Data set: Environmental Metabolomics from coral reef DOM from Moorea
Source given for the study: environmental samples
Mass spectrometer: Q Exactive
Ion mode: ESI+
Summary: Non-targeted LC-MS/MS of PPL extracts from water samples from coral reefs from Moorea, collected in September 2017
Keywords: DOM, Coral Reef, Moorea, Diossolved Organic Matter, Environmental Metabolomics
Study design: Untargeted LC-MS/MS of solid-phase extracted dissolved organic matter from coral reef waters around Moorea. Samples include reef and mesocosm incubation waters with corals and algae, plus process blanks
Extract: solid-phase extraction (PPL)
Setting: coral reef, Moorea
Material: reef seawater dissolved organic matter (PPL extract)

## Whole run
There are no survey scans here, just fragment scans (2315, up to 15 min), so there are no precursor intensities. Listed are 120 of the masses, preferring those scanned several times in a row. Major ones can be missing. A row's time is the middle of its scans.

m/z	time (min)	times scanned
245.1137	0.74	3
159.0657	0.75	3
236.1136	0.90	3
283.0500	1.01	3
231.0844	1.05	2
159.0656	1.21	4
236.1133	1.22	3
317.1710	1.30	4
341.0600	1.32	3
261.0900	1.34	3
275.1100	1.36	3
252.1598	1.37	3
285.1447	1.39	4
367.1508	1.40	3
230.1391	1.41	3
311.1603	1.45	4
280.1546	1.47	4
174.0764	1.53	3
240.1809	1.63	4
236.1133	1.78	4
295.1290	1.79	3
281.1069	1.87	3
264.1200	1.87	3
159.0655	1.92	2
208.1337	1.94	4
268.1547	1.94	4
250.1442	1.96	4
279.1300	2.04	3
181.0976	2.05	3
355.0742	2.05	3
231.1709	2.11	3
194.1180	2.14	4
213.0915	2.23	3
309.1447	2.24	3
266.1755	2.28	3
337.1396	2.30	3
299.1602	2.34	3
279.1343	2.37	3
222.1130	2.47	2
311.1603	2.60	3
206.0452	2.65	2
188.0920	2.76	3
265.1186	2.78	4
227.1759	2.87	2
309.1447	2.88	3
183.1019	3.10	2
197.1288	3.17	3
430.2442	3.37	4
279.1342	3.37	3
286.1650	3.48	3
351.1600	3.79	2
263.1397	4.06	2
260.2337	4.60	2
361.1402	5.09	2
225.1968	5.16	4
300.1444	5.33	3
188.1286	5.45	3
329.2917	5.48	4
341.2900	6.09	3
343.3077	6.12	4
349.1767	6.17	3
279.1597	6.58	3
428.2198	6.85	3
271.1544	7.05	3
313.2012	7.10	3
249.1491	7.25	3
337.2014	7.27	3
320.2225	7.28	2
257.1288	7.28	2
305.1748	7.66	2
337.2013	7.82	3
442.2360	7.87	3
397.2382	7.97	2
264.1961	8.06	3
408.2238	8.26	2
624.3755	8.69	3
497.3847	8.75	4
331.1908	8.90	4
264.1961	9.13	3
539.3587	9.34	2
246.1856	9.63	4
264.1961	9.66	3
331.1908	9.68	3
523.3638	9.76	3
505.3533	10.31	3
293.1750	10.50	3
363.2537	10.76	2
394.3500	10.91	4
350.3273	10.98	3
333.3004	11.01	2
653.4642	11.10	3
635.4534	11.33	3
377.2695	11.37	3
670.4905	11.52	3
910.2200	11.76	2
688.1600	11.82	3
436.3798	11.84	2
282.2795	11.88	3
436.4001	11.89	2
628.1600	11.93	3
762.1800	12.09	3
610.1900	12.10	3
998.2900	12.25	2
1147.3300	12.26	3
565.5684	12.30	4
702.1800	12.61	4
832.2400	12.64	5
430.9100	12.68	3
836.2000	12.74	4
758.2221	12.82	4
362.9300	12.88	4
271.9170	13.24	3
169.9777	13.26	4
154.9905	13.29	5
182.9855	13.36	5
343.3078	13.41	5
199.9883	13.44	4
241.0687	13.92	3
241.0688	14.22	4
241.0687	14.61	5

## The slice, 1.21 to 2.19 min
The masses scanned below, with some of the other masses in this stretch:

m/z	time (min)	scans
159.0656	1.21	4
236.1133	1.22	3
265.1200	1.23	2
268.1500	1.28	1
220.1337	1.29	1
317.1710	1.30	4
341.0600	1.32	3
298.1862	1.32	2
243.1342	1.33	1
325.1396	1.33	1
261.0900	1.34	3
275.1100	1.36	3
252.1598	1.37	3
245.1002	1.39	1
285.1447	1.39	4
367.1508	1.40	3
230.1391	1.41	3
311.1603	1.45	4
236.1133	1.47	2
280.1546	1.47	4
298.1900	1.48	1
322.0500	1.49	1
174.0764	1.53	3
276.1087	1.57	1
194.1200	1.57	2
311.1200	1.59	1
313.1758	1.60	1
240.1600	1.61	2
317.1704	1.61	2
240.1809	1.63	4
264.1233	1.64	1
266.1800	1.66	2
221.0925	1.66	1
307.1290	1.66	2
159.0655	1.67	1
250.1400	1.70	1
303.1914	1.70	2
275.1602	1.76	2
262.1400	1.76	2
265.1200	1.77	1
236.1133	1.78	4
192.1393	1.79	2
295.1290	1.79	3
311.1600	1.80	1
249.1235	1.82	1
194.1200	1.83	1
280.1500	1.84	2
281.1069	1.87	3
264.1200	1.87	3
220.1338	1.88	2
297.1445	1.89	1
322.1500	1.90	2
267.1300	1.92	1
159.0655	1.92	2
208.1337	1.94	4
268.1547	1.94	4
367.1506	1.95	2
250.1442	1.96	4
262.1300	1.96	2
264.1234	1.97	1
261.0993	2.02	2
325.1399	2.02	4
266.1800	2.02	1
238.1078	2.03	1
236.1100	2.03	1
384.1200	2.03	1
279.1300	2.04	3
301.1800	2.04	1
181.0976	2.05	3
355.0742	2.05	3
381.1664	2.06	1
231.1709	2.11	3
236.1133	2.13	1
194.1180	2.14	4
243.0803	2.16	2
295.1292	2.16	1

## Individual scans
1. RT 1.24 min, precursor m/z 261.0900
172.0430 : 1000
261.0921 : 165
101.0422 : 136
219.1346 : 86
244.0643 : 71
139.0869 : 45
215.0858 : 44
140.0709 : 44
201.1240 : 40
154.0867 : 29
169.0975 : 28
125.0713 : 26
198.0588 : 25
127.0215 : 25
C10H17N2O4S+; most likely C10H16N2O4S as [M+H]+. No structure assigned. Likely class: Carboxylic acids and derivatives.
Peaks:
- 101.0422 C5H9S+ (loss of C5H8N2O4)
- 139.0869 C7H11N2O+ (loss of C3H6O3S)
- 140.0709 C7H10NO2+ (loss of C3H7NO2S)
- 172.0430 C7H10NO2S+ (loss of C3H7NO2)
- 215.0858 C9H15N2O2S+ (loss of CH2O2)
- 244.0643 C10H14NO4S+ (loss of NH3)
- 261.0921 C10H17N2O4S+ (precursor)

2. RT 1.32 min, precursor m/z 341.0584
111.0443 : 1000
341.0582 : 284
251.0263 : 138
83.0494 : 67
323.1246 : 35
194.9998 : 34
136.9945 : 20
By mass alone: 111.0443 C6H7O2+, 83.0494 C5H7O+. Ranked ion formulas (unconfirmed): C19H14ClO4+, score 0.23. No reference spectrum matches.

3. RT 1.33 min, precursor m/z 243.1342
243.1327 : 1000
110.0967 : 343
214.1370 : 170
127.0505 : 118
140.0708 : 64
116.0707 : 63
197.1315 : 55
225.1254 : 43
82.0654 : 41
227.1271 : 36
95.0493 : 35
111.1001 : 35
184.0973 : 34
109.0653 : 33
By mass alone: 140.0708 C7H10NO2+, 127.0505 C5H7N2O2+, 116.0707 C5H10NO2+, 110.0967 C7H12N+, 109.0653 C7H9O+, 95.0493 C6H7O+, 82.0654 C5H8N+. No formula scored well. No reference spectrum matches.

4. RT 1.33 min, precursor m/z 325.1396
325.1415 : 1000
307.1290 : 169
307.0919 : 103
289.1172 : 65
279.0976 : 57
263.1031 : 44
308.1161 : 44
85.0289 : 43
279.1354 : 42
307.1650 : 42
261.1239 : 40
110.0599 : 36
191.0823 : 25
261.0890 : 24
C15H21N2O6+; most likely C15H20N2O6 as [M+H]+. No structure assigned. A better scan would help confirm this.
Possible structures for C15H20N2O6 [M+H]+ (probability):
- Quinoxalinedione + 2Methyl +, Cc1cc2[nH]c(=O)c(=O)n(CC(O)C(O)C(O)CO)c2cc1C: 0.24
- none of these: 0.76
Peaks:
- 85.0289 C4H5O2+
- 110.0599 C6H8NO+
- 191.0823 C10H11N2O2+ (loss of C5H10O4)
- 261.1239 C14H17N2O3+ (loss of CH2O2 + H2O)
- 263.1031 C13H15N2O4+ (loss of C2H6O2)
- 279.0976 C13H15N2O5+ (loss of C2H6O)
- 279.1354 C14H19N2O4+ (loss of CH2O2)
- 307.1290 C15H19N2O5+ (loss of H2O)
- 325.1415 C15H21N2O6+ (precursor)

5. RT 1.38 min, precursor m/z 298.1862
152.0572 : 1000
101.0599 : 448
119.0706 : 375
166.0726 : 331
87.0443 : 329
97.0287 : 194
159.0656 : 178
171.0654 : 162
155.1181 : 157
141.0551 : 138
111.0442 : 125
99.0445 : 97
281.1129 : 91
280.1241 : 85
By mass alone: 166.0726 C6H8N5O+, 155.1181 C8H15N2O+, 119.0706 C5H11O3+, 97.0287 C5H5O2+, 87.0443 C4H7O2+. No formula scored well. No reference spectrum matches.

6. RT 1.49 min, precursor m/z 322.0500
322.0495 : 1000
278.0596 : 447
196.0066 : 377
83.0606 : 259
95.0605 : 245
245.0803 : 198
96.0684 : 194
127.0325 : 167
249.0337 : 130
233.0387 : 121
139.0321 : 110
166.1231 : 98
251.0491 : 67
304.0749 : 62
Mass differences fit CO2 to 278.0596. Ranked ion formulas (unconfirmed): C13H12N3O5S+, score 0.84. Top candidate: [M+H]+ of C13H11N3O5S. Under C13H12N3O5S+: assigned product ions: 278.0596 C12H12N3O3S+, 251.0491 C11H11N2O3S+, 249.0337 C11H9N2O3S+, 233.0387 C11H9N2O2S+, 196.0066 C8H6NO3S+, 139.0321 C6H7N2S+, 127.0325 C5H7N2S+, 95.0605 C5H7N2+, 83.0606 C4H7N2+. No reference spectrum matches.

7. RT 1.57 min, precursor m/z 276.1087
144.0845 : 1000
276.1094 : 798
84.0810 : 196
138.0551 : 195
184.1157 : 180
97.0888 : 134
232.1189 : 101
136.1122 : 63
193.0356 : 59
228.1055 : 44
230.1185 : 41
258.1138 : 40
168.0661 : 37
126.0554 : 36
Best ion formula, uncertain: C11H18NO7+. A better scan would help confirm this.

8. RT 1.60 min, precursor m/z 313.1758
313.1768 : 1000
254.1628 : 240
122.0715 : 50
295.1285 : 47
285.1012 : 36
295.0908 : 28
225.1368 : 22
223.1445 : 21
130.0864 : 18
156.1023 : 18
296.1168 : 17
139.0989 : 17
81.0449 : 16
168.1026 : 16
Best ion formula, uncertain: C15H25N2O5+.
Peaks:
- 81.0449 C4H5N2+
- 130.0864 C6H12NO2+ (loss of C9H13NO3)
- 156.1023 C8H14NO2+ (loss of C7H11NO3)
- 168.1026 C9H14NO2+ (loss of C6H11NO3)
- 223.1445 C12H19N2O2+ (loss of C3H6O3)
- 254.1628 C13H22N2O3+•
- 313.1768 C15H25N2O5+ (precursor)

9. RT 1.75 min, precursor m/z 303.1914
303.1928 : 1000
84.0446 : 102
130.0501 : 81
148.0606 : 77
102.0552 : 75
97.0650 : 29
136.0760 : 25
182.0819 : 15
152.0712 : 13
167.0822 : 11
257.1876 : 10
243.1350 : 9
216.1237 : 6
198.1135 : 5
Ion formula C14H27N2O5+; adduct and structure open.
Peaks:
- 84.0446 C4H6NO+
- 97.0650 C6H9O+
- 102.0552 C4H8NO2+
- 130.0501 C5H8NO3+ (loss of C9H19NO2)
- 136.0760 C8H10NO+
- 148.0606 C5H10NO4+ (loss of C9H17NO)
- 152.0712 C8H10NO2+
- 198.1135 C10H16NO3+ (loss of C4H11NO2)
- 216.1237 C10H18NO4+ (loss of C4H9NO)
- 243.1350 C11H19N2O4+ (loss of C3H8O)
- 303.1928 C14H27N2O5+ (precursor)

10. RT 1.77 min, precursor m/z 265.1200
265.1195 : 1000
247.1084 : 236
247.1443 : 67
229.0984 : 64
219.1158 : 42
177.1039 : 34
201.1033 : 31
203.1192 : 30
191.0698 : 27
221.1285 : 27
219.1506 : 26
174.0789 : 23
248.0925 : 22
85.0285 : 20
Ion formula C13H17N2O4+; adduct and structure open.
Peaks:
- 85.0285 C4H5O2+ (loss of C9H12N2O2)
- 191.0698 C11H11O3+ (loss of C2H6N2O)
- 201.1033 C12H13N2O+ (loss of CH2O2 + H2O)
- 203.1192 C12H15N2O+ (loss of CH2O3)
- 221.1285 C12H17N2O2+ (loss of CO2)
- 229.0984 C13H13N2O2+ (loss of 2 H2O)
- 247.1084 C13H15N2O3+ (loss of H2O)
- 248.0925 C13H14NO4+ (loss of NH3)
- 265.1195 C13H17N2O4+ (precursor)

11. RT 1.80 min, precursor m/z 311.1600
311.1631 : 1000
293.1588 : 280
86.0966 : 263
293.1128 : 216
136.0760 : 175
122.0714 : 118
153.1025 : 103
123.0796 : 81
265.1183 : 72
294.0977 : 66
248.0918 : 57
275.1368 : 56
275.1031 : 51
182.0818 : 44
Likely metal adduct ion.

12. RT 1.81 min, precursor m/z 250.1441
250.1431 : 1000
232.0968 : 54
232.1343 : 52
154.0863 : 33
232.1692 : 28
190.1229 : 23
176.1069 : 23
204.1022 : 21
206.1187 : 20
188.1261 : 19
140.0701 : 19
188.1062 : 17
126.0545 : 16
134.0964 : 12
Ion formula C14H20NO3+; adduct and structure open.
Peaks:
- 126.0545 C6H8NO2+ (loss of C8H12O)
- 134.0964 C9H12N+ (loss of C5H8O3)
- 140.0701 C7H10NO2+ (loss of C7H10O)
- 154.0863 C8H12NO2+ (loss of C6H8O)
- 176.1069 C11H14NO+ (loss of C3H6O2)
- 190.1229 C12H16NO+ (loss of C2H4O2)
- 204.1022 C12H14NO2+ (loss of C2H6O)
- 206.1187 C12H16NO2+ (loss of C2H4O)
- 232.1343 C14H18NO2+ (loss of H2O)
- 250.1431 C14H20NO3+ (precursor)

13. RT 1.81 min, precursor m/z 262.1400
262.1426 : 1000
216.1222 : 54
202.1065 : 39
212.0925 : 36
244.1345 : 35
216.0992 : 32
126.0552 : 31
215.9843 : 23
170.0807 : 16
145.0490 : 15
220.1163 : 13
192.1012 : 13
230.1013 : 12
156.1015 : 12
Mass differences fit C2H6O to 216.0992. By mass alone: 126.0552 C6H8NO2+. No formula scored well. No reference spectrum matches.

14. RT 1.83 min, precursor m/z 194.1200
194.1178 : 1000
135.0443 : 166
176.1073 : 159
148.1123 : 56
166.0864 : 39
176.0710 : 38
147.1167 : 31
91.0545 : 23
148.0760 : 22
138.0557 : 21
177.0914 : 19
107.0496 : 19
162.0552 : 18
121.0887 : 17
C11H16NO2+; most likely C11H15NO2 as [M+H]+. No structure assigned.
Peaks:
- 91.0545 C7H7+ (loss of C4H9NO2)
- 107.0496 C7H7O+ (loss of C4H9NO)
- 135.0443 C8H7O2+ (loss of C3H9N)
- 138.0557 C7H8NO2+ (loss of C4H8)
- 148.0760 C9H10NO+ (loss of C2H6O)
- 148.1123 C10H14N+ (loss of CH2O2)
- 166.0864 C9H12NO2+ (loss of C2H4)
- 176.1073 C11H14NO+ (loss of H2O)
- 177.0914 C11H13O2+ (loss of NH3)
- 194.1178 C11H16NO2+ (precursor)

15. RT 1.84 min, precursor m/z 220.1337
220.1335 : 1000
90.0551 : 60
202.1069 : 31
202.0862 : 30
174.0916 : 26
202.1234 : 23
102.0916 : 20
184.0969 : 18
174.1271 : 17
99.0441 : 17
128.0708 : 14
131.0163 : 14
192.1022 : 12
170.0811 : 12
C13H18NO2+; most likely C13H17NO2 as [M+H]+. No structure assigned.
Peaks:
- 90.0551 C3H8NO2+ (loss of C10H10)
- 99.0441 C5H7O2+ (loss of C8H11N)
- 102.0916 C5H12NO+ (loss of C8H6O)
- 128.0708 C6H10NO2+ (loss of C7H8)
- 174.0916 C11H12NO+ (loss of C2H6O)
- 192.1022 C11H14NO2+ (loss of C2H4)
- 202.1234 C13H16NO+ (loss of H2O)
- 220.1335 C13H18NO2+ (precursor)

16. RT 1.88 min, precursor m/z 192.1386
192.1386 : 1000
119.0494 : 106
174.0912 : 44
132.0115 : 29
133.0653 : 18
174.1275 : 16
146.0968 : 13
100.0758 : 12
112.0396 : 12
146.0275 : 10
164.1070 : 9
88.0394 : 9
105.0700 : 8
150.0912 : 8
Likely DEET, CCN(CC)C(=O)c1cccc(C)c1 (C12H17NO, [M+H]+). Likely class: Benzene and substituted derivatives.
Possible structures for C12H17NO [M+H]+ (probability):
- DEET, CCN(CC)C(=O)c1cccc(C)c1: 0.77
- none of these: 0.23
Peaks:
- 100.0758 C5H10NO+ (piece *C(=O)N(CC)CC)
- 105.0700 C8H9+ (loss of C4H9NO)
- 119.0494 C8H7O+ (piece *C(=O)c1cccc(C)c1)
- 133.0653 C9H9O+ (loss of C3H9N)
- 146.0968 C10H12N+ (loss of C2H6O)
- 150.0912 C9H12NO+ (loss of C3H6)
- 164.1070 C10H14NO+ (loss of C2H4)
- 174.1275 C12H16N+ (loss of H2O)
- 192.1386 C12H18NO+ (precursor)

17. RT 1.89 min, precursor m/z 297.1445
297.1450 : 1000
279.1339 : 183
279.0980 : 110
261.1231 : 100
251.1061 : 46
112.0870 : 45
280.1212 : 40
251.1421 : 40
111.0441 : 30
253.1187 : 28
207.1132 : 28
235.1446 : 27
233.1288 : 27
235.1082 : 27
Ion formula C14H21N2O5+; adduct and structure open.
Peaks:
- 111.0441 C6H7O2+ (loss of C8H14N2O3)
- 207.1132 C11H15N2O2+ (loss of C3H6O3)
- 233.1288 C13H17N2O2+ (loss of CH2O2 + H2O)
- 235.1082 C12H15N2O3+ (loss of C2H6O2)
- 235.1446 C13H19N2O2+ (loss of CH2O3)
- 253.1187 C12H17N2O4+ (loss of C2H4O)
- 261.1231 C14H17N2O3+ (loss of 2 H2O)
- 279.1339 C14H19N2O4+ (loss of H2O)
- 297.1450 C14H21N2O5+ (precursor)

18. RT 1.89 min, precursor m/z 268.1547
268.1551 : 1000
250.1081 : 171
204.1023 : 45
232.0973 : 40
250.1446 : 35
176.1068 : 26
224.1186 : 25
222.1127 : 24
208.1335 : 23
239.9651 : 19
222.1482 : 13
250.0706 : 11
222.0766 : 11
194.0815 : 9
Ion formula C14H22NO4+; adduct and structure open.

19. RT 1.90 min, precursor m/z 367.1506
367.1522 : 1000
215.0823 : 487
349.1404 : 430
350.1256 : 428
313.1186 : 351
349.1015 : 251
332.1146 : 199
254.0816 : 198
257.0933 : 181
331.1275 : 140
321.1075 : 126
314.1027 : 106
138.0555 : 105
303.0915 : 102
C17H23N2O7+; most likely C17H22N2O7 as [M+H]+. No structure assigned.
Peaks:
- 138.0555 C7H8NO2+
- 215.0823 C12H11N2O2+ (loss of C5H12O5)
- 254.0816 C15H12NO3+
- 257.0933 C14H13N2O3+
- 313.1186 C17H17N2O4+ (loss of 3 H2O)
- 314.1027 C17H16NO5+ (loss of 2 H2O + NH3)
- 349.1404 C17H21N2O6+ (loss of H2O)
- 367.1522 C17H23N2O7+ (precursor)

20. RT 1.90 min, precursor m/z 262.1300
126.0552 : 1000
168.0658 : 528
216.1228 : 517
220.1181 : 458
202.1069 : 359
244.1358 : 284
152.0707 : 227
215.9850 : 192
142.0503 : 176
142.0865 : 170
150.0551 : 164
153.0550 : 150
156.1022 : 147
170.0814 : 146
Ion formula C11H20NO6+; adduct and structure open.
Peaks:
- 126.0552 C6H8NO2+ (loss of C5H12O4)
- 142.0503 C6H8NO3+ (loss of C5H12O3)
- 142.0865 C7H12NO2+ (loss of C4H8O4)
- 150.0551 C8H8NO2+
- 152.0707 C8H10NO2+
- 153.0550 C8H9O3+
- 156.1022 C8H14NO2+ (loss of C3H6O4)
- 168.0658 C8H10NO3+
- 170.0814 C8H12NO3+ (loss of C3H8O3)
- 202.1069 C9H16NO4+ (loss of C2H4O2)
- 216.1228 C10H18NO4+ (loss of CH2O2)
- 220.1181 C9H18NO5+ (loss of C2H2O)

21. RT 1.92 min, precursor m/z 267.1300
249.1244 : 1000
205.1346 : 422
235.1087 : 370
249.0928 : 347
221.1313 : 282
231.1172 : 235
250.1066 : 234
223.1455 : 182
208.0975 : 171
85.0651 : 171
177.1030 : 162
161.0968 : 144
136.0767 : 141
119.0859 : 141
By mass alone: 85.0651 C5H9O+. No formula scored well. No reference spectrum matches.

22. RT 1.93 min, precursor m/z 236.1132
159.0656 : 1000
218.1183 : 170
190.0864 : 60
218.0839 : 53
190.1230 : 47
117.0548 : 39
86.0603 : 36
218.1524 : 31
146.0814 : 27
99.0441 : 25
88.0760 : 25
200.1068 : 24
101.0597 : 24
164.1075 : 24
Likely triacetin, CC(=O)OCC(COC(C)=O)OC(C)=O (C9H14O6, [M+NH4]+).
Possible structures for C9H14O6 [M+NH4]+ (probability):
- triacetin, CC(=O)OCC(COC(C)=O)OC(C)=O: 0.80
- 1,1-diacetyloxypropan-2-yl acetate, CC(=O)OC(C)C(OC(C)=O)OC(C)=O: 0.04
- none of these: 0.16
Peaks:
- 159.0656 C7H11O4+ (loss of C2H7NO2)

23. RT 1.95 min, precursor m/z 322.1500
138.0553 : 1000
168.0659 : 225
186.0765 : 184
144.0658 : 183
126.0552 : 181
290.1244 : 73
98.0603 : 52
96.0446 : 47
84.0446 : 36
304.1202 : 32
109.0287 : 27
C13H24NO8+; most likely C13H23NO8 as [M+H]+. No structure assigned. Likely class: Organooxygen compounds.
Peaks:
- 96.0446 C5H6NO+
- 98.0603 C5H8NO+
- 126.0552 C6H8NO2+ (loss of C7H16O6)
- 138.0553 C7H8NO2+
- 144.0658 C6H10NO3+ (loss of C7H14O5)
- 168.0659 C8H10NO3+
- 186.0765 C8H12NO4+ (loss of C5H12O4)
- 290.1244 C12H20NO7+ (loss of CH4O)

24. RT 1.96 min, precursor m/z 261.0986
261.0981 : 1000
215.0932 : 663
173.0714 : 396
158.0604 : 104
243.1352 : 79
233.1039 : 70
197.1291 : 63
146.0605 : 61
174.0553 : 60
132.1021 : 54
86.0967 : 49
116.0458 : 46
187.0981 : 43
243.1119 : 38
Best formula C12H12N4O3 as [M+H]+; not identified further.
Peaks:
- 116.0458 C3H6N3O2+ (loss of C9H7NO)
- 146.0605 C9H8NO+ (loss of C3H5N3O2)
- 158.0604 C10H8NO+ (loss of C2H5N3O2)
- 173.0714 C10H9N2O+ (loss of C2H4N2O2)
- 174.0553 C10H8NO2+ (loss of C2H5N3O)
- 187.0981 C10H11N4+ (loss of C2H2O3)
- 215.0932 C11H11N4O+ (loss of CH2O2)
- 233.1039 C11H13N4O2+ (loss of CO)
- 261.0981 C12H13N4O3+ (precursor)

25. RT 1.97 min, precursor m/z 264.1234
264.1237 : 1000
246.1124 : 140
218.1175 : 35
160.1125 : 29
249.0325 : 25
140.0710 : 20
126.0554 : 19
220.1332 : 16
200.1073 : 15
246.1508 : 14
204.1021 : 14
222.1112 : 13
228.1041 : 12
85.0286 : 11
Ion formula C14H18NO4+; adduct and structure open.
Peaks:
- 85.0286 C4H5O2+ (loss of C10H13NO2)
- 126.0554 C6H8NO2+ (loss of C8H10O2)
- 140.0710 C7H10NO2+ (loss of C7H8O2)
- 160.1125 C11H14N+ (loss of C3H4O4)
- 200.1073 C13H14NO+ (loss of CH2O2 + H2O)
- 204.1021 C12H14NO2+ (loss of C2H4O2)
- 218.1175 C13H16NO2+ (loss of CH2O2)
- 220.1332 C13H18NO2+ (loss of CO2)
- 246.1124 C14H16NO3+ (loss of H2O)
- 264.1237 C14H18NO4+ (precursor)

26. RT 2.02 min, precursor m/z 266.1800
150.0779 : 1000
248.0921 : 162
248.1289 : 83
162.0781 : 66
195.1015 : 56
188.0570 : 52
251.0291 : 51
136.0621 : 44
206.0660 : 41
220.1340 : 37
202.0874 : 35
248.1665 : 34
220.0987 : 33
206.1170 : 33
No formula scored well. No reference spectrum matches.

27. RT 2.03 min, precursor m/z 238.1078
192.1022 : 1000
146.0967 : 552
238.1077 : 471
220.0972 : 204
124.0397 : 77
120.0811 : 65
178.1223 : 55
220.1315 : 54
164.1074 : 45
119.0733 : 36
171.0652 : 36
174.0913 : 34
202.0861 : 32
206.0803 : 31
C12H16NO4+; most likely C12H15NO4 as [M+H]+. No structure assigned. Likely class: Carboxylic acids and derivatives.
Peaks:
- 120.0811 C8H10N+ (loss of C4H6O4)
- 124.0397 C6H6NO2+ (loss of C6H10O2)
- 146.0967 C10H12N+ (loss of C2H4O4)
- 164.1074 C10H14NO+ (loss of C2H2O3)
- 192.1022 C11H14NO2+ (loss of CH2O2)
- 220.0972 C12H14NO3+ (loss of H2O)
- 238.1077 C12H16NO4+ (precursor)

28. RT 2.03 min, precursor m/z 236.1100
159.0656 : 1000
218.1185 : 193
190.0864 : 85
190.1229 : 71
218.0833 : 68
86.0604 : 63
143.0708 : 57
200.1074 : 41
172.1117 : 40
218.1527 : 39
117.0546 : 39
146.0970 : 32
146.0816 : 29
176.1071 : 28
By mass alone: 86.0604 C4H8NO+. No formula scored well. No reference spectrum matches.

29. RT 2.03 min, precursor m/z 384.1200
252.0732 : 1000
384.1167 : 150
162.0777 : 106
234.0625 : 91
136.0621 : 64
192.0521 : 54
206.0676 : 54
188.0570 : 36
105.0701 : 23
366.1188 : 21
By mass alone: 162.0777 C7H8N5+, 136.0621 C5H6N5+. No formula scored well. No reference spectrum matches.

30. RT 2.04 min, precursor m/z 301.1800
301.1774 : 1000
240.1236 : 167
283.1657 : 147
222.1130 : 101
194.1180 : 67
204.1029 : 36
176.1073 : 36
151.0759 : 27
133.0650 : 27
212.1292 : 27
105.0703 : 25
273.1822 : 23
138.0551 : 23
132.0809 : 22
By mass alone: 151.0759 C9H11O2+, 105.0703 C8H9+. No formula scored well. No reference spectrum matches.

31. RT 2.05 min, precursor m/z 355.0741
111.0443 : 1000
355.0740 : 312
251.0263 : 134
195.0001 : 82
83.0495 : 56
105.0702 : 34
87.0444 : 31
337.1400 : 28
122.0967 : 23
By mass alone: 111.0443 C6H7O2+, 83.0495 C5H7O+. Ranked ion formulas (unconfirmed): C9H15N4O11+, score 0.49. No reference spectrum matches.

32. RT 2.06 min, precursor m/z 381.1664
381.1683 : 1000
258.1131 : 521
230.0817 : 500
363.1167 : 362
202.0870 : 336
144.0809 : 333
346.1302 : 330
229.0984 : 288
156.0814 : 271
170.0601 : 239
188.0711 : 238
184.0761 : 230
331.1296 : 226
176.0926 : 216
Mass differences fit H2O + NH3 to 346.1302. By mass alone: 156.0814 C11H10N+, 144.0809 C10H10N+. No formula scored well. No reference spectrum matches.

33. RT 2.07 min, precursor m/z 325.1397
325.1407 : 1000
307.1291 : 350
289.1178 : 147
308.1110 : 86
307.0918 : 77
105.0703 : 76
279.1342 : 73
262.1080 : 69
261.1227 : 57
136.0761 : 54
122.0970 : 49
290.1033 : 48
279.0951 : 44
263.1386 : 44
C15H21N2O6+; most likely C15H20N2O6 as [M+H]+. No structure assigned.
Peaks:
- 105.0703 C8H9+
- 122.0970 C8H12N+
- 136.0761 C8H10NO+ (loss of C7H11NO5)
- 262.1080 C14H16NO4+ (loss of CH5NO2)
- 263.1386 C14H19N2O3+ (loss of CH2O3)
- 279.1342 C14H19N2O4+ (loss of CH2O2)
- 290.1033 C15H16NO5+ (loss of H2O + NH3)
- 307.1291 C15H19N2O5+ (loss of H2O)
- 325.1407 C15H21N2O6+ (precursor)

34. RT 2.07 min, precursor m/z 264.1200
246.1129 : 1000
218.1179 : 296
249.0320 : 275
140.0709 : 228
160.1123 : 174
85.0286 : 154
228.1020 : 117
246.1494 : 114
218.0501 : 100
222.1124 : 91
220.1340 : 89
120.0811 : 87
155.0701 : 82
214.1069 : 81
By mass alone: 140.0709 C7H10NO2+, 120.0811 C8H10N+, 85.0286 C4H5O2+. No formula scored well. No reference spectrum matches.

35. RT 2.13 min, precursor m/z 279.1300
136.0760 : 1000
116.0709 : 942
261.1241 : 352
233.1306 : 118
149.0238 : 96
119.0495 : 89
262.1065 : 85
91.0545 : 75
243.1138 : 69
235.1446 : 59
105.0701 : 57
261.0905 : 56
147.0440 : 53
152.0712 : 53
By mass alone: 136.0760 C8H10NO+, 116.0709 C5H10NO2+, 105.0701 C8H9+, 91.0545 C7H7+. Often a marker: 136.0760 (tyrosine immonium); isomers are possible. No formula scored well. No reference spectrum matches.

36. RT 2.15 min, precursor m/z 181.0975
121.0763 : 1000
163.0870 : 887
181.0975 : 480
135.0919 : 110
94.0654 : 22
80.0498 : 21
Ion formula C9H13N2O2+; adduct and structure open.
Peaks:
- 121.0763 C7H9N2+ (loss of C2H4O2)
- 135.0919 C8H11N2+ (loss of CH2O2)
- 163.0870 C9H11N2O+ (loss of H2O)
- 181.0975 C9H13N2O2+ (precursor)

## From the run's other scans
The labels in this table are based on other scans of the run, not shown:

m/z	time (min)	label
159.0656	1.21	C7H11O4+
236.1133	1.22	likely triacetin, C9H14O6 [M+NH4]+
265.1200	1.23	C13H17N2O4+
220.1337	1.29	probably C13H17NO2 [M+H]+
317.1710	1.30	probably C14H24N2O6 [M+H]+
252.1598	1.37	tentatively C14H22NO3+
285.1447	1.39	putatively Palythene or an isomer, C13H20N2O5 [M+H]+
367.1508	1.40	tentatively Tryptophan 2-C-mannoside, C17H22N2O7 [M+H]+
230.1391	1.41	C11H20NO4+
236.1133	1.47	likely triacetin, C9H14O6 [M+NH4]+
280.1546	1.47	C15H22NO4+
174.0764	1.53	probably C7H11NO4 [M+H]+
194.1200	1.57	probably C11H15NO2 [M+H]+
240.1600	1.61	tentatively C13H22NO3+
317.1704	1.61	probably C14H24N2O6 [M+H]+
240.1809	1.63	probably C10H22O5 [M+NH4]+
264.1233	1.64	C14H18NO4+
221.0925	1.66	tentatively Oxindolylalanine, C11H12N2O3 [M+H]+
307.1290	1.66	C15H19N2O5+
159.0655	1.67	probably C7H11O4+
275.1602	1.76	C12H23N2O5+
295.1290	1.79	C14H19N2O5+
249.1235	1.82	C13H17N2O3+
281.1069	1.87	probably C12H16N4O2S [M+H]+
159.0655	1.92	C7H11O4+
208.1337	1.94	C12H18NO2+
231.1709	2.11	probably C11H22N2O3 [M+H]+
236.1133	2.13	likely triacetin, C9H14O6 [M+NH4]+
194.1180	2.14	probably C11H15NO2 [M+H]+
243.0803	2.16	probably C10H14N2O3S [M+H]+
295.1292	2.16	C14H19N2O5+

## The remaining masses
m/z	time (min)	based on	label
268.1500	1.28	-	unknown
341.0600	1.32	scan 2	unknown
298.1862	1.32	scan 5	unknown
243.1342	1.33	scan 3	unknown
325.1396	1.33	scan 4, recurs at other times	probably C15H20N2O6 [M+H]+ (perhaps background, or a peak's tail)
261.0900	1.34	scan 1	probably C10H16N2O4S [M+H]+
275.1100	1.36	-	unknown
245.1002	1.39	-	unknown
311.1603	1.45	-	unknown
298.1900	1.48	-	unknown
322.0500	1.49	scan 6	unknown
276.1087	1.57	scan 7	tentatively C11H18NO7+
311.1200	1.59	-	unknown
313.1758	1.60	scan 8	tentatively C15H25N2O5+
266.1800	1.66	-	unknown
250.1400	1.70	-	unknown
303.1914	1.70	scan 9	C14H27N2O5+
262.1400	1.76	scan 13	unknown
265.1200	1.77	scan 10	C13H17N2O4+
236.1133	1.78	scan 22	likely triacetin, C9H14O6 [M+NH4]+
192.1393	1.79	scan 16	likely DEET, C12H17NO [M+H]+
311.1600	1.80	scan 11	probably a metal adduct ion
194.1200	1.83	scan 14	probably C11H15NO2 [M+H]+
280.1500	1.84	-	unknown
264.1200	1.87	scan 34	unknown
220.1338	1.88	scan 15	probably C13H17NO2 [M+H]+
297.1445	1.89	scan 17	C14H21N2O5+
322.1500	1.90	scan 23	probably C13H23NO8 [M+H]+
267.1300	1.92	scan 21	unknown
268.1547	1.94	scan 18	probably C14H22NO4+
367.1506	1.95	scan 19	probably C17H22N2O7 [M+H]+
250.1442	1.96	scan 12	C14H20NO3+
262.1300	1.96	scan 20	C11H20NO6+
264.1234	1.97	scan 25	C14H18NO4+
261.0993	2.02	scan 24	probably C12H12N4O3 [M+H]+
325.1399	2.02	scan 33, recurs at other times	probably C15H20N2O6 [M+H]+ (perhaps background, or a peak's tail)
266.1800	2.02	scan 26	unknown
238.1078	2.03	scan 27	probably C12H15NO4 [M+H]+
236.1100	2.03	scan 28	unknown
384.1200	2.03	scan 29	unknown
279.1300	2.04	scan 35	unknown
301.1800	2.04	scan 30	unknown
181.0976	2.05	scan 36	C9H13N2O2+
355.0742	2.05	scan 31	unknown
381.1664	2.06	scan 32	unknown